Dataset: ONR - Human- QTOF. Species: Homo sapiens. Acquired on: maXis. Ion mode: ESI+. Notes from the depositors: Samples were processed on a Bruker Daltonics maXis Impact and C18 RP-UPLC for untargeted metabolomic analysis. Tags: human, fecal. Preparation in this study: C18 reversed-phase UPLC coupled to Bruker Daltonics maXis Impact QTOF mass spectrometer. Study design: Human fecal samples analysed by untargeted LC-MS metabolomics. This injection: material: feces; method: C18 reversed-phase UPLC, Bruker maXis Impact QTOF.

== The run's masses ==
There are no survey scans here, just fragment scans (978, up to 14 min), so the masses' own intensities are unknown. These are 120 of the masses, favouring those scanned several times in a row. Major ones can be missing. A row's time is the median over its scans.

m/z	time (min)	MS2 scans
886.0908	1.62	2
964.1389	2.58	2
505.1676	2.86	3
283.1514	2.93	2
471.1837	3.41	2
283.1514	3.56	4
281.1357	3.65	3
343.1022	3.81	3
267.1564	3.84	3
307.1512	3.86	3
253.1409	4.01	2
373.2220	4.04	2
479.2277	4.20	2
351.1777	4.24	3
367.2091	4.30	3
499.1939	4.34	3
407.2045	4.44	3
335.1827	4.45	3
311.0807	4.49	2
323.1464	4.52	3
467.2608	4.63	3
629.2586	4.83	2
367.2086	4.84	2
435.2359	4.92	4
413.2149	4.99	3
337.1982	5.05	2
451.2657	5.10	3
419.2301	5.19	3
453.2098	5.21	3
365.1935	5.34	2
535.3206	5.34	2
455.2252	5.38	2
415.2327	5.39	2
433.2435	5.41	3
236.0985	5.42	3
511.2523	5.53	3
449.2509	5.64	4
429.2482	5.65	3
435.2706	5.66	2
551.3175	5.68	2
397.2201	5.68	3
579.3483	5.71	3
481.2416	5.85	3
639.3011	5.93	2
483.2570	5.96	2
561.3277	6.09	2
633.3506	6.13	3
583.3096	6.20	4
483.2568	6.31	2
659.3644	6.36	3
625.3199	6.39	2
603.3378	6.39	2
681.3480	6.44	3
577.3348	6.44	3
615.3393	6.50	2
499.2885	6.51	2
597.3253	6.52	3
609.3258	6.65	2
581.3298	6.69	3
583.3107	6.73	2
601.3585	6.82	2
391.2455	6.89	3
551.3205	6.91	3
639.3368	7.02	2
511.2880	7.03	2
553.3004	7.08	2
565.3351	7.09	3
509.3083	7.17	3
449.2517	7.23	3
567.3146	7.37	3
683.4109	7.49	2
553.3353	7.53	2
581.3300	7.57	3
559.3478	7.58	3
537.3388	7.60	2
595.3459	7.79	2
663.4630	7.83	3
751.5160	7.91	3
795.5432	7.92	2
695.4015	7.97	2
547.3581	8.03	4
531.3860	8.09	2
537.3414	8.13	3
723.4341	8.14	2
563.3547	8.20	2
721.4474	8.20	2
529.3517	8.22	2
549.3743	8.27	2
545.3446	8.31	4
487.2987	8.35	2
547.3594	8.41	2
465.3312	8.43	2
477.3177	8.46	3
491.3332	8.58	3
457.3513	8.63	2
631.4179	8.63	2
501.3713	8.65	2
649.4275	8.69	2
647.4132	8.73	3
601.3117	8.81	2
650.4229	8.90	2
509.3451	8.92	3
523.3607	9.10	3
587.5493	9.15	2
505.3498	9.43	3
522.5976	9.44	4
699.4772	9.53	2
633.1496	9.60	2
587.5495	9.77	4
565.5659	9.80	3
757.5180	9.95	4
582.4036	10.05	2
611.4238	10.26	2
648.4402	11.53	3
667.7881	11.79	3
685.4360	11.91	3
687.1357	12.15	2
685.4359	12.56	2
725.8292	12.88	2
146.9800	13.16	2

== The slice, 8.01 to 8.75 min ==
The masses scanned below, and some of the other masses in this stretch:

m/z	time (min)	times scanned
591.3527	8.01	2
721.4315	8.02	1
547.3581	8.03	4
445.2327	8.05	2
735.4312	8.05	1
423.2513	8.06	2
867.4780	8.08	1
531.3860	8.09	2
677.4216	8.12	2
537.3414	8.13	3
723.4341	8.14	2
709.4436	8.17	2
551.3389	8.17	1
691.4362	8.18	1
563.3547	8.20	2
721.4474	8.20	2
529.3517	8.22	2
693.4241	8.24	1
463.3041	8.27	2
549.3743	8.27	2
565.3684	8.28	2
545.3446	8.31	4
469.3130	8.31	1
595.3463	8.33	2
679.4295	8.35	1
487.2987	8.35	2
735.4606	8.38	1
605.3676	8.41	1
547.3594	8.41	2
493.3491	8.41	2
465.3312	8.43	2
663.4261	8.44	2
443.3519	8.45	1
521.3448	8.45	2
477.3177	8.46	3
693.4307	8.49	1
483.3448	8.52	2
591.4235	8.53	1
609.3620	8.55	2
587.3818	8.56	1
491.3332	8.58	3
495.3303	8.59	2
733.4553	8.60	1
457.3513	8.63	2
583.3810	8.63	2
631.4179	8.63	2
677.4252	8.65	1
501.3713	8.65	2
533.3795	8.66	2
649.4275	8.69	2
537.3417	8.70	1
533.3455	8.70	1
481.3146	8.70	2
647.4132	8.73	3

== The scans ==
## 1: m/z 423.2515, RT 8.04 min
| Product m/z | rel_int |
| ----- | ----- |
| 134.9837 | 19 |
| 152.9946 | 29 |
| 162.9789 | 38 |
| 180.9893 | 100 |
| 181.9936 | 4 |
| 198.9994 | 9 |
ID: Tentatively dibutyl 2-dibutoxyphosphorylbutanedioate, CCCCOC(=O)CC(C(=O)OCCCC)P(=O)(OCCCC)OCCCC (C20H39O7P, [M+H]+). (p = 0.64). Likely class: Organic phosphonic acids and derivatives.
Possible structures for C20H39O7P [M+H]+ (probability):
- dibutyl 2-dibutoxyphosphorylbutanedioate, CCCCOC(=O)CC(C(=O)OCCCC)P(=O)(OCCCC)OCCCC 64%
- other 36%
Peak formulas, by exact mass:
- 198.9994: C4H8O7P+
- 180.9893: C4H6O6P+
- 162.9789: C4H4O5P+
- 152.9946: C3H6O5P+
- 134.9837: C3H4O4P+

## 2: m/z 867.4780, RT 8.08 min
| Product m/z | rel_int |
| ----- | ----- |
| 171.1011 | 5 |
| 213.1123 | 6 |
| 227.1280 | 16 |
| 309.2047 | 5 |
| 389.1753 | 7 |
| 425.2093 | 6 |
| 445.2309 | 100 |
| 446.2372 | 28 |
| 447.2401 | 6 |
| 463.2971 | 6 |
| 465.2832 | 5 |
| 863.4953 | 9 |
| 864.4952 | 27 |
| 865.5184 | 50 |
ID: Appears at about the same time as scan 1, and the two masses fit one molecule, C20H39O7P, as [M+H]+ there and [2M+Na]+ here. So this ion is probably C40H78NaO14P2+.
Peak formulas, by exact mass:
- 227.1280: C12H19O4+
- 213.1123: C11H17O4+
- 171.1011: C9H15O3+

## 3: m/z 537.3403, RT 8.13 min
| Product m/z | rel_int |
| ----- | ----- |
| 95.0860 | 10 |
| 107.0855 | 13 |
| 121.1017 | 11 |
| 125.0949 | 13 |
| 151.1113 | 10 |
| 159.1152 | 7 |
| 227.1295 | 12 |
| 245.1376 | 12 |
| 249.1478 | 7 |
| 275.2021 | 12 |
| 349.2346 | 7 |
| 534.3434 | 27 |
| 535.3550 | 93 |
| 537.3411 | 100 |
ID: Small ions: 121.1017 C9H13+, 107.0855 C8H11+, 95.0860 C7H11+.

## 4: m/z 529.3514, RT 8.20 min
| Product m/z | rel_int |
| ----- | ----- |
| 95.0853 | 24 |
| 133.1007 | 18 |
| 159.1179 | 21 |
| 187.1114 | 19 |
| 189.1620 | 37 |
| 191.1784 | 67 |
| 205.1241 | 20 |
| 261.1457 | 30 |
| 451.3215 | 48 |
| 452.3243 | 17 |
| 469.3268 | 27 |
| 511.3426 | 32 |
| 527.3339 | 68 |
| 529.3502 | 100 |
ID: Best ion formula, uncertain: C32H49O6+. (p = 0.59).
Peak formulas, by exact mass:
- 529.3502: precursor
- 511.3426: C32H47O5+ loss of H2O
- 451.3215: C30H43O3+ loss of C2H6O3
- 191.1784: C14H23+
- 187.1114: C13H15O+
- 159.1179: C12H15+
- 133.1007: C10H13+
- 95.0853: C7H11+

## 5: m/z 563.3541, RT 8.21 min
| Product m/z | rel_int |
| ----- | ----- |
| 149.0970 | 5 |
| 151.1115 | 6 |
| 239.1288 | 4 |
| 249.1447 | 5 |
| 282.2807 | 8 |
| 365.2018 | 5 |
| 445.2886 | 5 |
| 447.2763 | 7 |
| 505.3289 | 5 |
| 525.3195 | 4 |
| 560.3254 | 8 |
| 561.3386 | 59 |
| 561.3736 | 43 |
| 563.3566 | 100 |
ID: Best ion formula, uncertain: C30H52NaO8+. A better scan would help confirm this.

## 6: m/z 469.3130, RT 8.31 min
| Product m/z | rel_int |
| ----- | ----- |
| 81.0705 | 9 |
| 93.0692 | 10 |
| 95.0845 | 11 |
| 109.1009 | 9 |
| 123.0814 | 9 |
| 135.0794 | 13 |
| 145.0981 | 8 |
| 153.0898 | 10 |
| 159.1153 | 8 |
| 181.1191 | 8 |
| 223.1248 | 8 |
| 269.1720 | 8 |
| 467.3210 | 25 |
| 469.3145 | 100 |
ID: Small ions: 123.0814 C8H11O+, 109.1009 C8H13+, 81.0705 C6H9+.

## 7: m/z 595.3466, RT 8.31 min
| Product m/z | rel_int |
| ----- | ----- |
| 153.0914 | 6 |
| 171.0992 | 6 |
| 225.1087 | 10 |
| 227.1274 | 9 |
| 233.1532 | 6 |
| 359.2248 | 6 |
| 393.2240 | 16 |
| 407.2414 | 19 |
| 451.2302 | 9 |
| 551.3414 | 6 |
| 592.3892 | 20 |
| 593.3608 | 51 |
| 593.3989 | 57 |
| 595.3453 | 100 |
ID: Unassigned.

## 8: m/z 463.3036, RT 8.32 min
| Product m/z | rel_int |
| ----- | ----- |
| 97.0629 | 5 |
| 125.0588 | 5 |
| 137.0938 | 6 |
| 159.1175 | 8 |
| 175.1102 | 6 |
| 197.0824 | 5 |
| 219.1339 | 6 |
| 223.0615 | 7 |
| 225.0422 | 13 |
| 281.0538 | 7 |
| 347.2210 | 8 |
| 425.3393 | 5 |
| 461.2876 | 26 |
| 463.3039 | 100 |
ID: Small ions: 159.1175 C12H15+.

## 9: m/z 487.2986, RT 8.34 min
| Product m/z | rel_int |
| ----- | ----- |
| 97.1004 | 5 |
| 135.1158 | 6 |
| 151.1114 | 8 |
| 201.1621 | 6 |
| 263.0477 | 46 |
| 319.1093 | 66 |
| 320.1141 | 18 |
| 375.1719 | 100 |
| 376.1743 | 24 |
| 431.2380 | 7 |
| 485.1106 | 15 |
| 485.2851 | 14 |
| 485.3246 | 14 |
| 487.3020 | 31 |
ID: Tentatively CC(C)(C)c1cc2c(c(C(C)(C)C)c1)OP(=O)(O)Oc1c(cc(C(C)(C)C)cc1C(C)(C)C)C2 (C29H43O4P, [M+H]+). (p = 0.55).
Possible structures for C29H43O4P [M+H]+ (probability):
- CC(C)(C)c1cc2c(c(C(C)(C)C)c1)OP(=O)(O)Oc1c(cc(C(C)(C)C)cc1C(C)(C)C)C2 55%
- other 45%
Peak formulas, by exact mass:
- 487.3020: precursor
- 431.2380: C25H36O4P+ loss of C4H8
- 375.1719: C21H28O4P+ loss of C8H16
- 319.1093: C17H20O4P+ loss of C12H24
- 151.1114: C10H15O+
- 135.1158: C10H15+
- 97.1004: C7H13+

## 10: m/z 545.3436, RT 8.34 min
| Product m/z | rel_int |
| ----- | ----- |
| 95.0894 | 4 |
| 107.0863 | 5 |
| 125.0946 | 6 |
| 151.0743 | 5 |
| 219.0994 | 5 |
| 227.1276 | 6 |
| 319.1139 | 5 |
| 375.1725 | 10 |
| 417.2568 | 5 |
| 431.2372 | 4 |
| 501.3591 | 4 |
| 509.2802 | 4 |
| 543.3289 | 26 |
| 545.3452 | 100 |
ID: Best ion formula, uncertain: C32H49O7+. A better scan would help confirm this.

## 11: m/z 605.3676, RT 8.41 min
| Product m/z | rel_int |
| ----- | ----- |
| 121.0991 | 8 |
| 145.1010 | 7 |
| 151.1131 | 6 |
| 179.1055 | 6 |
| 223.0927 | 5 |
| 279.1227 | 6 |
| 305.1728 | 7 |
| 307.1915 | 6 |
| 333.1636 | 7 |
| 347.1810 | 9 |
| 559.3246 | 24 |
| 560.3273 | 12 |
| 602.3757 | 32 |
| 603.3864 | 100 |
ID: Mass differences fit C2H6O to 559.3246. Small ions: 145.1010 C11H13+.

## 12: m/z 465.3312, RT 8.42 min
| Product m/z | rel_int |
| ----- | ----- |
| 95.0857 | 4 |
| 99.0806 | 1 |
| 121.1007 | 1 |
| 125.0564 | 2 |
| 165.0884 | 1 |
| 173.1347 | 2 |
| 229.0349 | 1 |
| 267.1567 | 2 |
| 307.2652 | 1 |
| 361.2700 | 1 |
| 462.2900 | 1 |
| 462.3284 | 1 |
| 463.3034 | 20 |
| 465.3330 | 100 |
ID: Best ion formula, uncertain: C29H46NaO3+. This ion alone may not settle the call.

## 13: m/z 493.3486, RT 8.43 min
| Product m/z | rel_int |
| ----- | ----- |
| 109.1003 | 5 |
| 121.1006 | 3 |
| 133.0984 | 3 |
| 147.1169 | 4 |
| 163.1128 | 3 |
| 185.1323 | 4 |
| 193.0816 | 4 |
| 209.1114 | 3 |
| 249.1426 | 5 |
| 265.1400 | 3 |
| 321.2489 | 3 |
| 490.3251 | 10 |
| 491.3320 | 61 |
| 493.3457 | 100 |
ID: Small ions: 163.1128 C11H15O+, 147.1169 C11H15+.

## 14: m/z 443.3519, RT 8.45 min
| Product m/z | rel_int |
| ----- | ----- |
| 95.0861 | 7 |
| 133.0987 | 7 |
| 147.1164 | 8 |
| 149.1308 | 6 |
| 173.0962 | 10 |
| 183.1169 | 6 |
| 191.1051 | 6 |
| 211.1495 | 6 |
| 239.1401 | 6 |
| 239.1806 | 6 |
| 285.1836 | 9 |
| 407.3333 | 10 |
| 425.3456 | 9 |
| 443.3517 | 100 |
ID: The ion is C29H47O3+.

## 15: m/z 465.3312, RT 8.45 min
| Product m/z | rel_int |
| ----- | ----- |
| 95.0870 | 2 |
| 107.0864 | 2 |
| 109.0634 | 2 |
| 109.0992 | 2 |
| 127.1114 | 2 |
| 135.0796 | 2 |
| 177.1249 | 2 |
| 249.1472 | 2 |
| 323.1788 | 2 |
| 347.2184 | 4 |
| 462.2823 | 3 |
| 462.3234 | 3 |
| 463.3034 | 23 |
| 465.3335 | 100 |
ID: Best ion formula, uncertain: C29H46NaO3+. This ion alone may not settle the call.

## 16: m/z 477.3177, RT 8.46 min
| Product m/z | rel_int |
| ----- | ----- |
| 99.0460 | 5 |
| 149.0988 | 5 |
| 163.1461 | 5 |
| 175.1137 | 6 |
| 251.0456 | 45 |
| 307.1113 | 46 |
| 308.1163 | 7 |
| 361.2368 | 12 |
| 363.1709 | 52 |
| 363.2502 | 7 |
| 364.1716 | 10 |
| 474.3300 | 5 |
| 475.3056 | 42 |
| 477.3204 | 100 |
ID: Unassigned.

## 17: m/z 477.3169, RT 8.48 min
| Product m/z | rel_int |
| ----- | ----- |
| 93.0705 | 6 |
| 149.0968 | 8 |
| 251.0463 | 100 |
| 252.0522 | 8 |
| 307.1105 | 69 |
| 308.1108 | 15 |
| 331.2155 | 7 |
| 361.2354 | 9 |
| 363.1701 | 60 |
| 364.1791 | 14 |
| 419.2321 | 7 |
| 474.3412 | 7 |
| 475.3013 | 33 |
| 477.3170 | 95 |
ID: Small ions: 149.0968 C10H13O+, 93.0705 C7H9+.

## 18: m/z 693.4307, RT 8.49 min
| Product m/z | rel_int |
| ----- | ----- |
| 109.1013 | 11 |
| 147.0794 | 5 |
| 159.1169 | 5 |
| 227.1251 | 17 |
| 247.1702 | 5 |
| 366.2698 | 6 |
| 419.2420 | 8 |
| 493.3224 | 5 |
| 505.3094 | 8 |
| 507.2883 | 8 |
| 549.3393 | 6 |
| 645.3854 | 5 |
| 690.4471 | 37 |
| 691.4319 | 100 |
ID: Small ions: 159.1169 C12H15+, 109.1013 C8H13+.

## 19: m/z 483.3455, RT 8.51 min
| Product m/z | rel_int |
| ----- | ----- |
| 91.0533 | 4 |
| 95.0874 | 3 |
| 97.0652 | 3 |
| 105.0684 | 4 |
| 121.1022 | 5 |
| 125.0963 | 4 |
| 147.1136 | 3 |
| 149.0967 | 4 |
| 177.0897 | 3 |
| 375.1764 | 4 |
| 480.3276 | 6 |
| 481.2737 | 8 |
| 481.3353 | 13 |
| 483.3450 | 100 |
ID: Best ion formula, uncertain: C31H47O4+. A better scan would help confirm this.

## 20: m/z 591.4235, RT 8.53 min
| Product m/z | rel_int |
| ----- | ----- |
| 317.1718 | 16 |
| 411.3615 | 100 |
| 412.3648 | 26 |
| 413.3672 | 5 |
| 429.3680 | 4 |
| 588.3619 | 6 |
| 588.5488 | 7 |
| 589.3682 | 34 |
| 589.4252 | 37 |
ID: Best ion formula, uncertain: C35H59O7+.

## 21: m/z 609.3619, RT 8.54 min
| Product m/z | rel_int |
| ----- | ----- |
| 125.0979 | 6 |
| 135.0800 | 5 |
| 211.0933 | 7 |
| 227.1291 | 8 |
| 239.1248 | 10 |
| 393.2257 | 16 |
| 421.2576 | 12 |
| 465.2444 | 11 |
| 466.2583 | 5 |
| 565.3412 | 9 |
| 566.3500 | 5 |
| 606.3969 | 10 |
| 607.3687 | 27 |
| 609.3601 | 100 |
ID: Unassigned.

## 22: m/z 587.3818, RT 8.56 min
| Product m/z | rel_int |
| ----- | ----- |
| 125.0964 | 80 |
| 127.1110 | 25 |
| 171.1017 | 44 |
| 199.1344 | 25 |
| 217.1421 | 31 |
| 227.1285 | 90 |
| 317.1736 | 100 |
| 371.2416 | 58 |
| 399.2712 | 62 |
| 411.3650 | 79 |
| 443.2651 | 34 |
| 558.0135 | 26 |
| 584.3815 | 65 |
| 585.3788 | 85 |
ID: Unknown.

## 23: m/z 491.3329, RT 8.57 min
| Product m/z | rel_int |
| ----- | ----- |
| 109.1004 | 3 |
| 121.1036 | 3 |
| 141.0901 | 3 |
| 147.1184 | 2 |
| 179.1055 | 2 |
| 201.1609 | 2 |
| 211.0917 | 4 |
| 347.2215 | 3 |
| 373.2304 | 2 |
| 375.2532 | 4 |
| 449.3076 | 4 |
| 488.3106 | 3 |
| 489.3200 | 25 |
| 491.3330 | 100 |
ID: Best ion formula, uncertain: C27H48NaO6+. A better scan would help confirm this.

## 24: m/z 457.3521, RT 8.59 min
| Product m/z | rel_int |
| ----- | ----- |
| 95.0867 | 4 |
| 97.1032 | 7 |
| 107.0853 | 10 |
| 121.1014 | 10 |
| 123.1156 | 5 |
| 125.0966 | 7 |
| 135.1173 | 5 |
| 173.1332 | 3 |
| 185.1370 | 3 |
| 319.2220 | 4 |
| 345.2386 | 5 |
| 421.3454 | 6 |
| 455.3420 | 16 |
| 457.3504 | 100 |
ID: Best ion formula, uncertain: C26H49O6+. This ion alone may not settle the call.

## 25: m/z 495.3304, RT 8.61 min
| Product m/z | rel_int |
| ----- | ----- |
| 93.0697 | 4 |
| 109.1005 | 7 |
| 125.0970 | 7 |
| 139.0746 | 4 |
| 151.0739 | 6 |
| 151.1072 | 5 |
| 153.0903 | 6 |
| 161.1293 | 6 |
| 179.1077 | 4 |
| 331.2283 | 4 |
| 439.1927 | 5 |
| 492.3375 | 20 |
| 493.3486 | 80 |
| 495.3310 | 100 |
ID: Small ions: 151.1072 C5H15N2O3+, 93.0697 C7H9+.

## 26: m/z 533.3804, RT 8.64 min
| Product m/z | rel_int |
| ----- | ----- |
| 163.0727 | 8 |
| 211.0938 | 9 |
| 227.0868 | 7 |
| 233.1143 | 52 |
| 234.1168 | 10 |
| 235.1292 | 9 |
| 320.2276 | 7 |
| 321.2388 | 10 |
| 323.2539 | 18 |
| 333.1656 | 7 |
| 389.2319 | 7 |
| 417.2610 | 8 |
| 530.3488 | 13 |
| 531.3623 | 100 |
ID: Best ion formula, uncertain: C30H54NaO6+.

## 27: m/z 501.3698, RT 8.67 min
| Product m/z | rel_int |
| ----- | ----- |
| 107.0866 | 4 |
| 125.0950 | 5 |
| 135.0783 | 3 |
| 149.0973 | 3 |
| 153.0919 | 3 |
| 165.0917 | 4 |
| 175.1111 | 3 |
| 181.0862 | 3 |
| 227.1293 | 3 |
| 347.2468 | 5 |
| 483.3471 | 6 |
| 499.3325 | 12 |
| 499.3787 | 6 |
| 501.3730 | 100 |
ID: Small ions: 149.0973 C10H13O+, 107.0866 C8H11+.

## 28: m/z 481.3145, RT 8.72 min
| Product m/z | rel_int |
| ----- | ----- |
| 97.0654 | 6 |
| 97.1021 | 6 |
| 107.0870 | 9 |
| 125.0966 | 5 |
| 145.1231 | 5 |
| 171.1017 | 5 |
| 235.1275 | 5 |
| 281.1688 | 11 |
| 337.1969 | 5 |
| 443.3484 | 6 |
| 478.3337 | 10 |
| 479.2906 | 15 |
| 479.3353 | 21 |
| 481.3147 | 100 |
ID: Best ion formula, uncertain: C25H46NaO7+. This spectrum alone may not be enough to confirm it.

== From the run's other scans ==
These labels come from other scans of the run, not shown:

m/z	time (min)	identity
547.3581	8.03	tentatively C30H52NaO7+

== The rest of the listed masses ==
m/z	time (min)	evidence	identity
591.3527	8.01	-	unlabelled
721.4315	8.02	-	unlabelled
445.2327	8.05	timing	probably [M+Na]+ of the molecule that gives 423.2513 (tentatively dibutyl 2-dibutoxyphosphorylbutanedioate), usually a lab contaminant
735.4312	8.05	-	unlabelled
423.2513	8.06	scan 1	tentatively dibutyl 2-dibutoxyphosphorylbutanedioate, C20H39O7P [M+H]+, usually a lab contaminant
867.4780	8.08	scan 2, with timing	probably [2M+Na]+ of the molecule that gives 423.2513 (tentatively dibutyl 2-dibutoxyphosphorylbutanedioate), usually a lab contaminant
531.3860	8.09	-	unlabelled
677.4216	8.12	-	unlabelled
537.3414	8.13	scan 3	unlabelled
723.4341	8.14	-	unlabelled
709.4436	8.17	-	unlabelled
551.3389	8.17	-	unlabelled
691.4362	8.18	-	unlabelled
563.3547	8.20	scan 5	tentatively C30H52NaO8+
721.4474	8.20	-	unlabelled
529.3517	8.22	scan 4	tentatively C32H49O6+
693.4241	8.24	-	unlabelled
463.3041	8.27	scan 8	unlabelled
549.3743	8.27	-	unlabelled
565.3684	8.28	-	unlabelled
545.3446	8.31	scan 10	tentatively C32H49O7+
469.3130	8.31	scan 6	unlabelled
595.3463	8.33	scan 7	unlabelled
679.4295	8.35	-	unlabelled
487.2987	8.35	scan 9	tentatively CC(C)(C)c1cc2c(c(C(C)(C)C)c1)OP(=O)(O)Oc1c(cc(C(C)(C)C)cc1C(C)(C)C)C2, C29H43O4P [M+H]+, usually a lab contaminant
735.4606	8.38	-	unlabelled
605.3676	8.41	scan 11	unlabelled
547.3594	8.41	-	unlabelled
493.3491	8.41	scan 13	unlabelled
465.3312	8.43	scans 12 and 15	tentatively C29H46NaO3+
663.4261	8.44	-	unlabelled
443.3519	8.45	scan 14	probably C29H47O3+
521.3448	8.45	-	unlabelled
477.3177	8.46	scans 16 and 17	unlabelled
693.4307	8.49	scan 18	unlabelled
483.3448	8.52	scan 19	tentatively C31H47O4+
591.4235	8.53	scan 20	tentatively C35H59O7+
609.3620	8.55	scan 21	unlabelled
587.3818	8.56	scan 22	unlabelled
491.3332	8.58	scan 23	tentatively C27H48NaO6+
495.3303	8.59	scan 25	unlabelled
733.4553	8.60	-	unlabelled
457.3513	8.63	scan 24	tentatively C26H49O6+
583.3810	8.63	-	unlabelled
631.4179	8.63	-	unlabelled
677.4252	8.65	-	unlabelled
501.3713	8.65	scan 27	unlabelled
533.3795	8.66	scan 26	tentatively C30H54NaO6+
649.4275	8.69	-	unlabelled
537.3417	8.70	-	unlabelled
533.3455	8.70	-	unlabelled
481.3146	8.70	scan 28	tentatively C25H46NaO7+
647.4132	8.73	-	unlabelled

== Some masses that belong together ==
- At 8.06 min, 3 masses probably come from one molecule, tentatively dibutyl 2-dibutoxyphosphorylbutanedioate (C20H39O7P), usually a lab contaminant: 423.2513 [M+H]+, 445.2327 [M+Na]+ and 867.4780 [2M+Na]+.